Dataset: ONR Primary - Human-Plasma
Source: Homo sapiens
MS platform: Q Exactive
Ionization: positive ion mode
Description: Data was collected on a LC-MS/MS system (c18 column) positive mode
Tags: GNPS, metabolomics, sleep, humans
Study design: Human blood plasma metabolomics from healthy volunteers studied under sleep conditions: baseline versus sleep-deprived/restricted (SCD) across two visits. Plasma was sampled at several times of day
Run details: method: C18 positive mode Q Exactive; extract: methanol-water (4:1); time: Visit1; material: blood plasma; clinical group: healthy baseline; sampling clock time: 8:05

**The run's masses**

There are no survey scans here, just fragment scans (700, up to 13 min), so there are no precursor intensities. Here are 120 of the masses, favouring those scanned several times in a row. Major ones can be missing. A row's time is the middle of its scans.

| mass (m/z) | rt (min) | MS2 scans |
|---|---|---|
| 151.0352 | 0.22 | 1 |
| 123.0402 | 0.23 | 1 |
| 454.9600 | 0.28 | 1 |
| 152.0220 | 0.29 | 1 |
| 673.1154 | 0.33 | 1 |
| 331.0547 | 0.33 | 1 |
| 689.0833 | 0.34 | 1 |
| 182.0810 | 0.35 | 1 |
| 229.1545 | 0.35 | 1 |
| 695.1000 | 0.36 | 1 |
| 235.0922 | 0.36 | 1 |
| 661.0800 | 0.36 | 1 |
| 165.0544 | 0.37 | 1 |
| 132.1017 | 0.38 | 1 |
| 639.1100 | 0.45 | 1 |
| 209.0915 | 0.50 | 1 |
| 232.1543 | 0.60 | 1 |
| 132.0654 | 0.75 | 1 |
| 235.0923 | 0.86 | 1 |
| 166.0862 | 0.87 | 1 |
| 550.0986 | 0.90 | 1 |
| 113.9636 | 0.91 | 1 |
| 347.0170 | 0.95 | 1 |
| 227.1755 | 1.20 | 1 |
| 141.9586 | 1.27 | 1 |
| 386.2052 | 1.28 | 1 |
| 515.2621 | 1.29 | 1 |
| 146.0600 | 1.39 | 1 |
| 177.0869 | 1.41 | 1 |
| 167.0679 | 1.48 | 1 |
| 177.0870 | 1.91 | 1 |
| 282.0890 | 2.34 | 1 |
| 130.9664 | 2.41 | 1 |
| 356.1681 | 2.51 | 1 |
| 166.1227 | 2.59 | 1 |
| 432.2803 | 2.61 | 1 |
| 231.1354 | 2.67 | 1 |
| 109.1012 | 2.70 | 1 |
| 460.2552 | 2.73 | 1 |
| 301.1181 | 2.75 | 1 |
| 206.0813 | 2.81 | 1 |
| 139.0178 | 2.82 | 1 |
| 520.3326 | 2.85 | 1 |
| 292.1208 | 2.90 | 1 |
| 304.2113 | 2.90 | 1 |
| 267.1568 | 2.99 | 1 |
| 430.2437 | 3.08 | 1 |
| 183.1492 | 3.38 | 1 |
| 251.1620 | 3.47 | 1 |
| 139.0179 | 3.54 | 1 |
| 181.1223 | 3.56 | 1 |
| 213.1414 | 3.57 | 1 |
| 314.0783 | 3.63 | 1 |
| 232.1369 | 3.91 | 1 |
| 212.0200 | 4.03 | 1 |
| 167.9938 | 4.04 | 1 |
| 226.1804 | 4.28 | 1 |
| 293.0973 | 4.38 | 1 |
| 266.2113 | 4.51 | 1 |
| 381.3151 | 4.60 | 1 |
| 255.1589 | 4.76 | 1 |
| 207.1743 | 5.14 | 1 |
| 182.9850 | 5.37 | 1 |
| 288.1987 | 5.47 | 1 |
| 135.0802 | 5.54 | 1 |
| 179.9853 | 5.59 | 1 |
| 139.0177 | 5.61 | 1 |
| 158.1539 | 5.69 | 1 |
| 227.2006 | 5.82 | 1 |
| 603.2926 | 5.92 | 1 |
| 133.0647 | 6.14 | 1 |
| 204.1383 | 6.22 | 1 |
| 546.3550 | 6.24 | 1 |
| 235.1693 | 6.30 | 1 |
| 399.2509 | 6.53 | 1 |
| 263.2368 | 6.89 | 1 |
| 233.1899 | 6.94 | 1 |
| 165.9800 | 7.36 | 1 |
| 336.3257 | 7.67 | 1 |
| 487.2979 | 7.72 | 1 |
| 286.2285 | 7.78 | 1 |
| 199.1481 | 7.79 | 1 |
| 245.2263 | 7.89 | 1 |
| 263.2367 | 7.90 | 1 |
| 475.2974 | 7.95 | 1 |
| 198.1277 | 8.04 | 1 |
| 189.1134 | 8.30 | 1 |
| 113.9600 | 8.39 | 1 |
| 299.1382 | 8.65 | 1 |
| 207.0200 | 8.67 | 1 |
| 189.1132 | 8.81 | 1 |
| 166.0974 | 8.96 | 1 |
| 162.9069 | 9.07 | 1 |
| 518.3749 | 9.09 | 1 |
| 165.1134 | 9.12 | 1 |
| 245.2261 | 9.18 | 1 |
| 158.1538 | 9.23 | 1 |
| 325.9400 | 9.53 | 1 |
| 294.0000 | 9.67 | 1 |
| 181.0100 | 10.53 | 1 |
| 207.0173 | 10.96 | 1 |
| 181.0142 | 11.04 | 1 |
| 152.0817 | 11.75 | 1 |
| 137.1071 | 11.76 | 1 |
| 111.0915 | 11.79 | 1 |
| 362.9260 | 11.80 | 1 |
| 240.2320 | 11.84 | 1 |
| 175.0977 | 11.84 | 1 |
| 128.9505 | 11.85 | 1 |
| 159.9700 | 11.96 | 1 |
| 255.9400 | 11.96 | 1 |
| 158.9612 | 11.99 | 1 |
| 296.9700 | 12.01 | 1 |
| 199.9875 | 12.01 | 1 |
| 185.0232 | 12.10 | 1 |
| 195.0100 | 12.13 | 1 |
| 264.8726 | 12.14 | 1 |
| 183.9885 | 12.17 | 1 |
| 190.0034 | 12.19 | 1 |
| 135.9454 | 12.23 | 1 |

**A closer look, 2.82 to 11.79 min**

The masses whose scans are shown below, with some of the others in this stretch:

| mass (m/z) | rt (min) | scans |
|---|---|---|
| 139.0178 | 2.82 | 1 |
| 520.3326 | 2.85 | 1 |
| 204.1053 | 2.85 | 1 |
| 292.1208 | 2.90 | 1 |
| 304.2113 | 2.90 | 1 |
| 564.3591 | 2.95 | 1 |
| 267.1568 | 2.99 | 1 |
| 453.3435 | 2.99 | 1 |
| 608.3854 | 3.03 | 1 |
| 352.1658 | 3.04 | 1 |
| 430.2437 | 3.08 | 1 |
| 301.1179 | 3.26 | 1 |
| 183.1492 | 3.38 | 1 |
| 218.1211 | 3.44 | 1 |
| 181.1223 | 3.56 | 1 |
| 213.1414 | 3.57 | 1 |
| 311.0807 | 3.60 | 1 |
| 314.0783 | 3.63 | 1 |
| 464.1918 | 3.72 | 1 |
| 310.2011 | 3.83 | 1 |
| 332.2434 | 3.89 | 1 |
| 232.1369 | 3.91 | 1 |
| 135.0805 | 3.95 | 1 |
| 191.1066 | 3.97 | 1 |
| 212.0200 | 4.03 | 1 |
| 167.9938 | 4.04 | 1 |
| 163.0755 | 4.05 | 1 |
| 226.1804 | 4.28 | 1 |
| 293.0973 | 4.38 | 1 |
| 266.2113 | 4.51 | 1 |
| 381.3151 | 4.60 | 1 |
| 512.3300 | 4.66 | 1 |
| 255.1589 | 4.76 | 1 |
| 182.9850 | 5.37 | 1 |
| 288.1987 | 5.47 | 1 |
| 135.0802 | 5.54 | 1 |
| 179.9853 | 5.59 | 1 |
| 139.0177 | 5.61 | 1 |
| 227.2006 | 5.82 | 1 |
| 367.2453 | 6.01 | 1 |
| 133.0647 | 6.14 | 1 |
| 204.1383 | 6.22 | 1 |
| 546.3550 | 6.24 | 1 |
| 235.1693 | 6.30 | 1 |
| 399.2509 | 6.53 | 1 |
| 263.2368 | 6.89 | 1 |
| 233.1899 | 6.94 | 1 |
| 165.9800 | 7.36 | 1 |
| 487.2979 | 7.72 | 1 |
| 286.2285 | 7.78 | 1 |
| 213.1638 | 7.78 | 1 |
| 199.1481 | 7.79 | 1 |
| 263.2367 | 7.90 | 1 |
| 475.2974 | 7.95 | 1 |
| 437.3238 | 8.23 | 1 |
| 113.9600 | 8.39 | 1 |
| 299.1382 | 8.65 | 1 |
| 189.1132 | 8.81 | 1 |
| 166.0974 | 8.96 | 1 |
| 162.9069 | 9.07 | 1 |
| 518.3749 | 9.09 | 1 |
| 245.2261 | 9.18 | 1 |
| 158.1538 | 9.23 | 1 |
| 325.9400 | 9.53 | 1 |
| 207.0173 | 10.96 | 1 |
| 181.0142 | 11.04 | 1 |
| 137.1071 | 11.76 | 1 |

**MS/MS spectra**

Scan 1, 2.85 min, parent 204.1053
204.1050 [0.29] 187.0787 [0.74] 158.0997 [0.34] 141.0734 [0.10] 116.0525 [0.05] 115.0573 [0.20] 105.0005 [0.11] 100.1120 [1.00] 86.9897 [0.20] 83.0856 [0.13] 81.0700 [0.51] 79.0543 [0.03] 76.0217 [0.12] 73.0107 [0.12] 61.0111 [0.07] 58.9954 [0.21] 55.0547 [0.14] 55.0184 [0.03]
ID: Ion C9H18NO2S+, likely [M+H]+ of C9H17NO2S; structure open. Class: Carboxylic acids and derivatives.
Ranked candidates for C9H17NO2S [M+H]+: 2-pentyl-1,3-thiazolidine-4-carboxylic acid, CCCCCC1NC(C(=O)O)CS1 27%; 2-pentan-2-yl-1,3-thiazolidine-4-carboxylic acid, CCCC(C)C1NC(C(=O)O)CS1 12%; CC(C)CCC1NC(C(=O)O)CS1 (in silico) 4%; CCC(C)CC1NC(C(=O)O)CS1 (in silico) 3%; other 54%

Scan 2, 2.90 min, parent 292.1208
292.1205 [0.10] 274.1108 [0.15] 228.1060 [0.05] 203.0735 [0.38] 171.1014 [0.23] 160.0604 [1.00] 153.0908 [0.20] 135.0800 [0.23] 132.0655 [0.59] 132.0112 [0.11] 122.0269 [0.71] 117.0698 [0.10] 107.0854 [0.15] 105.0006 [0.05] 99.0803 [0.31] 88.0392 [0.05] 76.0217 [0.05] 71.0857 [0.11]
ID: Ion C12H22NO5S+, likely [M+H]+ of C12H21NO5S; structure open. Class: Carboxylic acids and derivatives.

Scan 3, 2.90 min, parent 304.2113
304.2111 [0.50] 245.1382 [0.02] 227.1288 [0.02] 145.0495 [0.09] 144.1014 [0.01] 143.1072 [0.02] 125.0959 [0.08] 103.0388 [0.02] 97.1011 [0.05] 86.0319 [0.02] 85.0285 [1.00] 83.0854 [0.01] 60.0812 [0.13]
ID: acylcarnitine; CAR 8:0;O; C15H29NO5; [M+H]+. The places of the oxygens and of any double bond are not determined.

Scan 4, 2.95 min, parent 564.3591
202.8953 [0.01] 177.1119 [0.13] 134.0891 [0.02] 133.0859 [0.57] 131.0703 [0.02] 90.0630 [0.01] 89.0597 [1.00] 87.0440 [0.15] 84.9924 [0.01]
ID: [M+NH4]+ of C24H50O13. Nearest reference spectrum dodecaethylene glycol, OCCOCCOCCOCCOCCOCCOCCOCCOCCOCCOCCOCCO; the fit is partial, so an isomer is as likely.

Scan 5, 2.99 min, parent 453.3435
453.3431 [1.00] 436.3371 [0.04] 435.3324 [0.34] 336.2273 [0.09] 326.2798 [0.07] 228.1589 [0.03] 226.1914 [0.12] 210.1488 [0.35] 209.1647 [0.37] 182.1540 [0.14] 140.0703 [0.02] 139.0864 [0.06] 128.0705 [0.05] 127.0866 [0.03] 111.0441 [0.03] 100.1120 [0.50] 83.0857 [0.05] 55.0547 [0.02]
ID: The ion is C24H45N4O4+.

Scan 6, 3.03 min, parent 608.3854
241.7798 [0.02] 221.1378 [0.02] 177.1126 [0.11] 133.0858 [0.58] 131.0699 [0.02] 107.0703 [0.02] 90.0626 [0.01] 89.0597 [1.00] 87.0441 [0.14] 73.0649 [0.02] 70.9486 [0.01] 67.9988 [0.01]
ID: Formula C26H54O14, ion [M+NH4]+. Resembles HO-PEG13-OH (OCCOCCOCCOCCOCCOCCOCCOCCOCCOCCOCCOCCOCCO) but not peak for peak; possibly an isomer.

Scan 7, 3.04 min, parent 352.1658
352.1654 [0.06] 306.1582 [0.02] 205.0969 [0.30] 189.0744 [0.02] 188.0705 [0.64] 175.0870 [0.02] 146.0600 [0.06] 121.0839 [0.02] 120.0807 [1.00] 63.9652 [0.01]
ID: Neutral formula C20H21N3O3 ([M+H]+); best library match H-phe-trp-oh, SMILES NC(Cc1ccccc1)C(=O)NC(Cc1c[nH]c2ccccc12)C(=O)O.

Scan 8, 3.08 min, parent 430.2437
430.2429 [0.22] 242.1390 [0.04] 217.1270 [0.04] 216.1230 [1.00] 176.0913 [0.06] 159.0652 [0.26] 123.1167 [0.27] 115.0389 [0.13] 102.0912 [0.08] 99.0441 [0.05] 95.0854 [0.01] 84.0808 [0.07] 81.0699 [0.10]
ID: The ion is C21H36NO8+.

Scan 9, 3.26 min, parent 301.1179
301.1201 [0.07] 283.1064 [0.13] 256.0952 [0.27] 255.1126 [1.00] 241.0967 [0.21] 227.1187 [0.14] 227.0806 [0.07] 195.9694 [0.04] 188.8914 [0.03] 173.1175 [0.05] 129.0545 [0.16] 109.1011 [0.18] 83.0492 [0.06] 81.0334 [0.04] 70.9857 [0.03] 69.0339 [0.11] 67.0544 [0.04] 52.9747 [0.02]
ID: Ion C16H17N2O4+, likely [M+H]+ of C16H16N2O4; structure open.
Ranked candidates for C16H16N2O4 [M+H]+: CCc1cc(=O)n(C)c2c1C(=O)C1=C(NC(O)C=C1C)C2=O 6%; COc1ccc2[nH]c3c(c2c1)CCN1C(=O)CCC31C(=O)O 5%; other 89%

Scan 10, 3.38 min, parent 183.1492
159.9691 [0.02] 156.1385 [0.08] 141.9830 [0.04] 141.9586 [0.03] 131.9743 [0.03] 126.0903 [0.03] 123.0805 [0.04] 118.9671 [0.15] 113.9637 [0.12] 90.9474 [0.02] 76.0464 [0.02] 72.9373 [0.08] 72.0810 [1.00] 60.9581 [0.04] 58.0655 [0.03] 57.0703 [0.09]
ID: The ion is C10H19N2O+.

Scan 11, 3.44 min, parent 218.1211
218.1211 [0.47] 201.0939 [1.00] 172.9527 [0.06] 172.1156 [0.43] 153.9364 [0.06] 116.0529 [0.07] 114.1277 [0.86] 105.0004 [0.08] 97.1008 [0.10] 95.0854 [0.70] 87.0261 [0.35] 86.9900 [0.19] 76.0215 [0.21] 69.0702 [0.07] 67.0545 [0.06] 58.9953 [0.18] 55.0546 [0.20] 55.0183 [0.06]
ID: Ion C10H20NO2S+, likely [M+H]+ of C10H19NO2S; structure open. Class: Carboxylic acids and derivatives.
Ranked candidates for C10H19NO2S [M+H]+: 2-hexyl-1,3-thiazolidine-4-carboxylic acid, CCCCCCC1NC(C(=O)O)CS1 38%; other 62%

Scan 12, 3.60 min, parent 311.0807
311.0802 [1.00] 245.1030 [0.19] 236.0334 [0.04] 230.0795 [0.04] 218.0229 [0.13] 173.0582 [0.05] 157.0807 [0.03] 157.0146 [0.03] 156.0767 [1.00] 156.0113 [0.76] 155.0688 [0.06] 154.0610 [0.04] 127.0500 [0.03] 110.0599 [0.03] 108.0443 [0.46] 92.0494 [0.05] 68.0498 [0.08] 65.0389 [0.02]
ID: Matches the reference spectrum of Sulfadimethoxine. Formula C12H14N4O4S, ion [M+H]+, structure COc1cc(NS(=O)(=O)c2ccc(N)cc2)nc(OC)n1. Could also be Sulfadoxine (COc1ncnc(NS(=O)(=O)c2ccc(N)cc2)c1OC).

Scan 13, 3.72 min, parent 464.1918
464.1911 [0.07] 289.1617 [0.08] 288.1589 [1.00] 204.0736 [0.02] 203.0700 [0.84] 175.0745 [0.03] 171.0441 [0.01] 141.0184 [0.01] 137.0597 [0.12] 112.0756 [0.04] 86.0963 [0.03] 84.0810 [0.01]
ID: Ion C23H30NO9+, likely [M+H]+ of C23H29NO9; structure open.
Ranked candidates for C23H29NO9 [M+H]+: COc1cc(C=CC=CC(=O)N2CCCCC2)ccc1OC1OC(C(=O)O)C(O)C(O)C1O (in silico) 21%; COc1ccc(C=CC=CC(=O)N2CCCCC2)cc1OC1OC(C(=O)O)C(O)C(O)C1O (in silico) 3%; other 76%

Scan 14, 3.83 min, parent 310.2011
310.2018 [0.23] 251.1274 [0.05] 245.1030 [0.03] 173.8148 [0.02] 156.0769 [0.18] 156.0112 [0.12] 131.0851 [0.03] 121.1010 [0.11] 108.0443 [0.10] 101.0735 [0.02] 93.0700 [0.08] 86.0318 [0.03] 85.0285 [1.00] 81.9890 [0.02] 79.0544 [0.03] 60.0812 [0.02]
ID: Lipid: CAR 10:3 (C17H27NO4, [M+H]+).

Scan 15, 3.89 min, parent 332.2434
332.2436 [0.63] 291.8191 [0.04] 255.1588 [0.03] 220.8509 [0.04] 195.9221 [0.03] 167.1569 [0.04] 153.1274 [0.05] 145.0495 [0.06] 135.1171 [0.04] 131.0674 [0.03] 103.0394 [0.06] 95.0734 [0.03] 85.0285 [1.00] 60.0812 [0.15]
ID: Level 3: CAR 10:0;O | C17H33NO5 | [M+H]+.

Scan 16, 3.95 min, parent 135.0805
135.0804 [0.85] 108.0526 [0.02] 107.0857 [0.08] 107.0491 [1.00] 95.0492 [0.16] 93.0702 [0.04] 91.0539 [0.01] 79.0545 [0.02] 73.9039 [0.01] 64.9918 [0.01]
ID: The ion is C9H11O+.

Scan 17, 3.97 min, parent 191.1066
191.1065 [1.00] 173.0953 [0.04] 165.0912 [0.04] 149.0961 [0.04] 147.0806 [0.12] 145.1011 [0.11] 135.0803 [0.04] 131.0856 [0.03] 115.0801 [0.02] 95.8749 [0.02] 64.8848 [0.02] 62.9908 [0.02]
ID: The ion is C12H15O2+.

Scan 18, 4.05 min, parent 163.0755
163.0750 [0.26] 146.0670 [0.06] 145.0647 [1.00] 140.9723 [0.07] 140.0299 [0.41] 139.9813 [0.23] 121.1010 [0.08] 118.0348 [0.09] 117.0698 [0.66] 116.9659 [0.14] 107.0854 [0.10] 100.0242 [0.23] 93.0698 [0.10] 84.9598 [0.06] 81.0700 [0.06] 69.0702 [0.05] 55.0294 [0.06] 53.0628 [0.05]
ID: Ion C10H11O2+, likely [M+H]+ of C10H10O2; structure open.

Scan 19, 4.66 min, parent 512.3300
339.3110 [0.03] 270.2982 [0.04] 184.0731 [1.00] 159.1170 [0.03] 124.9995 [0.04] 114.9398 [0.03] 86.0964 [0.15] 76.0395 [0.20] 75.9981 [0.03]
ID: Low-mass fragments fit 86.0964 C5H12N+, 76.0395 C2H6NO2+.

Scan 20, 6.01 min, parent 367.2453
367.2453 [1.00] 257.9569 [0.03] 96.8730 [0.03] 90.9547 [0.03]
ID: Ion formula probably C19H36NaO5+. Another ion of the same compound would help confirm this.

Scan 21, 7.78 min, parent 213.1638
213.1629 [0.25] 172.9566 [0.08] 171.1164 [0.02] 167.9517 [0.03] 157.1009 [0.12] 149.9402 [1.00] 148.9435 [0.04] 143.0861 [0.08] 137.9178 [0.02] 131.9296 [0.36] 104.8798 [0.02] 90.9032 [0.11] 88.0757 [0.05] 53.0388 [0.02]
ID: Losses from the precursor: C4H8 to 157.1009. Ion formula probably C16H21+. The call may need more than this one scan. Much of the strong signal is not assigned to this ion.

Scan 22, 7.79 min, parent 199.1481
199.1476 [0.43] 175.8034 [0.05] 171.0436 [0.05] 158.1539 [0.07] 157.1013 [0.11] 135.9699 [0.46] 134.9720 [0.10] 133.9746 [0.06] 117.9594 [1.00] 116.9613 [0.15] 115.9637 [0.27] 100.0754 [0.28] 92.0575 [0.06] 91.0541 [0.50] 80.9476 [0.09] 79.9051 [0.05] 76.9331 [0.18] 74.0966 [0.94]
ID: Losses from the precursor: C3H6 to 157.1013. The ion is C15H19+. Possibly formed in the source. Much of the strong signal is not assigned to this ion.

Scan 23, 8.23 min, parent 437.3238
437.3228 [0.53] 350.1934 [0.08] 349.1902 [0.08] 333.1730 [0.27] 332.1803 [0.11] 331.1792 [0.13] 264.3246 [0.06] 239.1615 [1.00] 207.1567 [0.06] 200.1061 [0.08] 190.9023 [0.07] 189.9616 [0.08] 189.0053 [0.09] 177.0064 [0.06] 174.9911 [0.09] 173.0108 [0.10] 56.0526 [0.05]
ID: Ion formula probably C24H46NaO5+.

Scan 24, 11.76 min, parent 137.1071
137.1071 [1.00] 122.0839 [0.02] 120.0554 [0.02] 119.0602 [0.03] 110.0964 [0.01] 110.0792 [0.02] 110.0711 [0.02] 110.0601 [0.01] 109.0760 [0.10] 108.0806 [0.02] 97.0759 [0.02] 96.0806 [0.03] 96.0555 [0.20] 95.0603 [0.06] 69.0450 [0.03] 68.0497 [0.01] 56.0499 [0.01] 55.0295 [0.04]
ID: Losses from the precursor: C2H4 to 109.0760, C3H6 to 95.0603, C5H8 to 69.0450. Ion C8H13N2+, likely [M+H]+ of C8H12N2; structure open.
Ranked candidates for C8H12N2 [M+H]+: 2-ethyl-3,5-dimethylpyrazine, CCc1ncc(C)nc1C 12%; 2-Isopropyl-5-methylpyrazine, Cc1cnc(C(C)C)cn1 12%; 2,3,5,6-Tetramethylpyrazine, Cc1nc(C)c(C)nc1C 9%; other 67%

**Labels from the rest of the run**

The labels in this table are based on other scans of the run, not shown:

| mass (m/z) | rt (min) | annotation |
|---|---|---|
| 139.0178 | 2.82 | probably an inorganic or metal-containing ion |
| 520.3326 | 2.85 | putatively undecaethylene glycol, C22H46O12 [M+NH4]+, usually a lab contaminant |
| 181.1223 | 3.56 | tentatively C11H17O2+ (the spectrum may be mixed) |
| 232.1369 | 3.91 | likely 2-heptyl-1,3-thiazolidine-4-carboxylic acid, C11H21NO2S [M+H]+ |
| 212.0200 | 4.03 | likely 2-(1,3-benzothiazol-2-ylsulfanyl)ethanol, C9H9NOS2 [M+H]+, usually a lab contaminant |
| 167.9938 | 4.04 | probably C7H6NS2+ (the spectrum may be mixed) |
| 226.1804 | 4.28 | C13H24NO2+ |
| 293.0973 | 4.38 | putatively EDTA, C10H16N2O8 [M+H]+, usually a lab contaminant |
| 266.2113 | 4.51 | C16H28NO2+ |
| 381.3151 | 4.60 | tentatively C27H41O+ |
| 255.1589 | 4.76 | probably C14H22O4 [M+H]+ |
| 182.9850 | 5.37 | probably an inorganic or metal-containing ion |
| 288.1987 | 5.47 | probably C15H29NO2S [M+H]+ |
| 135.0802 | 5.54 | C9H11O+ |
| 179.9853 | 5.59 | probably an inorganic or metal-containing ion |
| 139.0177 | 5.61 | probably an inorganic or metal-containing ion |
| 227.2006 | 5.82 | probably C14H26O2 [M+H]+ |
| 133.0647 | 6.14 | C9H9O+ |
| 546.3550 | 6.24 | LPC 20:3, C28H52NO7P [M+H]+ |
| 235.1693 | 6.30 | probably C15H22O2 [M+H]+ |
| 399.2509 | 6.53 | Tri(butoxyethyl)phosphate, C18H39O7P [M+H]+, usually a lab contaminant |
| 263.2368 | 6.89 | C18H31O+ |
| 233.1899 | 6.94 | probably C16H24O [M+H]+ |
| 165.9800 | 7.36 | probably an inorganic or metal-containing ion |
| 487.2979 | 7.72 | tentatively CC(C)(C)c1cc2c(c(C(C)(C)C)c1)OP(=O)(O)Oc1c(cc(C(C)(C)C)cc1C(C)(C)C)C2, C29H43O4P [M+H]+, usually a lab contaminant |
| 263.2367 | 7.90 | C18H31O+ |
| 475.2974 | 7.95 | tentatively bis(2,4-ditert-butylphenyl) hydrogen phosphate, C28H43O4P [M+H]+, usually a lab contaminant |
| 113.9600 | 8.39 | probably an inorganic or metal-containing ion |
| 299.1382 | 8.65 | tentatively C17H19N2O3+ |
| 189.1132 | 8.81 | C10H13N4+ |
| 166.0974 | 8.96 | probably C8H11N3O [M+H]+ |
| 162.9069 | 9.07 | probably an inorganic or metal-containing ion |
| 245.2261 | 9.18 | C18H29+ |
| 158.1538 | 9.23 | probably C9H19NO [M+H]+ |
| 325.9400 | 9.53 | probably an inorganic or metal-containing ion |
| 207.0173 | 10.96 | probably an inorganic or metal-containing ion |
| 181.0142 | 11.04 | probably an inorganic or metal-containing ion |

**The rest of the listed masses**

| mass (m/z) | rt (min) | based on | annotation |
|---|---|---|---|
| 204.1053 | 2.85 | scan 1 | probably C9H17NO2S [M+H]+ |
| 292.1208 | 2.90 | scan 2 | probably C12H21NO5S [M+H]+ |
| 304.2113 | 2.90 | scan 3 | CAR 8:0;O, C15H29NO5 [M+H]+ |
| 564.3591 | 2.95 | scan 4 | tentatively dodecaethylene glycol or an isomer, C24H50O13 [M+NH4]+, usually a lab contaminant |
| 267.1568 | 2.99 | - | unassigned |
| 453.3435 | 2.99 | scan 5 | C24H45N4O4+ |
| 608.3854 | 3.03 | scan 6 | tentatively HO-PEG13-OH or an isomer, C26H54O14 [M+NH4]+, usually a lab contaminant |
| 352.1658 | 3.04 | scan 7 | putatively H-phe-trp-oh, C20H21N3O3 [M+H]+ |
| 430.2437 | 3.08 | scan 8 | C21H36NO8+ |
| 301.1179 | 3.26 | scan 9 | probably C16H16N2O4 [M+H]+ |
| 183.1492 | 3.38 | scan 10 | C10H19N2O+ |
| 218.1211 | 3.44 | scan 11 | probably C10H19NO2S [M+H]+ |
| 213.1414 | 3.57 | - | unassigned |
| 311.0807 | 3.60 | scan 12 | putatively Sulfadimethoxine or an isomer, C12H14N4O4S [M+H]+, often an added standard |
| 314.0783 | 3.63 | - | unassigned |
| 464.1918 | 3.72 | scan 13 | probably C23H29NO9 [M+H]+ |
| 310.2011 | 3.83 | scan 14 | CAR 10:3, C17H27NO4 [M+H]+ |
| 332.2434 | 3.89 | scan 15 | CAR 10:0;O, C17H33NO5 [M+H]+ |
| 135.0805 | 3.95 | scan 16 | C9H11O+ |
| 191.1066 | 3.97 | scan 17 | C12H15O2+ |
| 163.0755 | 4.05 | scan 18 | probably C10H10O2 [M+H]+ |
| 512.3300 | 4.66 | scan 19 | unassigned |
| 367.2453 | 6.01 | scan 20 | tentatively C19H36NaO5+ |
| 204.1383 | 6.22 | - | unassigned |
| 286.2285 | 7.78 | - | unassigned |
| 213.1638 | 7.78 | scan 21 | tentatively C16H21+ (the spectrum may be mixed) |
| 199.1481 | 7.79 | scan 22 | probably C15H19+ (the spectrum may be mixed) |
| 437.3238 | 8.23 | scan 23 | tentatively C24H46NaO5+ |
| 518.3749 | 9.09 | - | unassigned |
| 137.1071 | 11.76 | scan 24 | probably C8H12N2 [M+H]+ |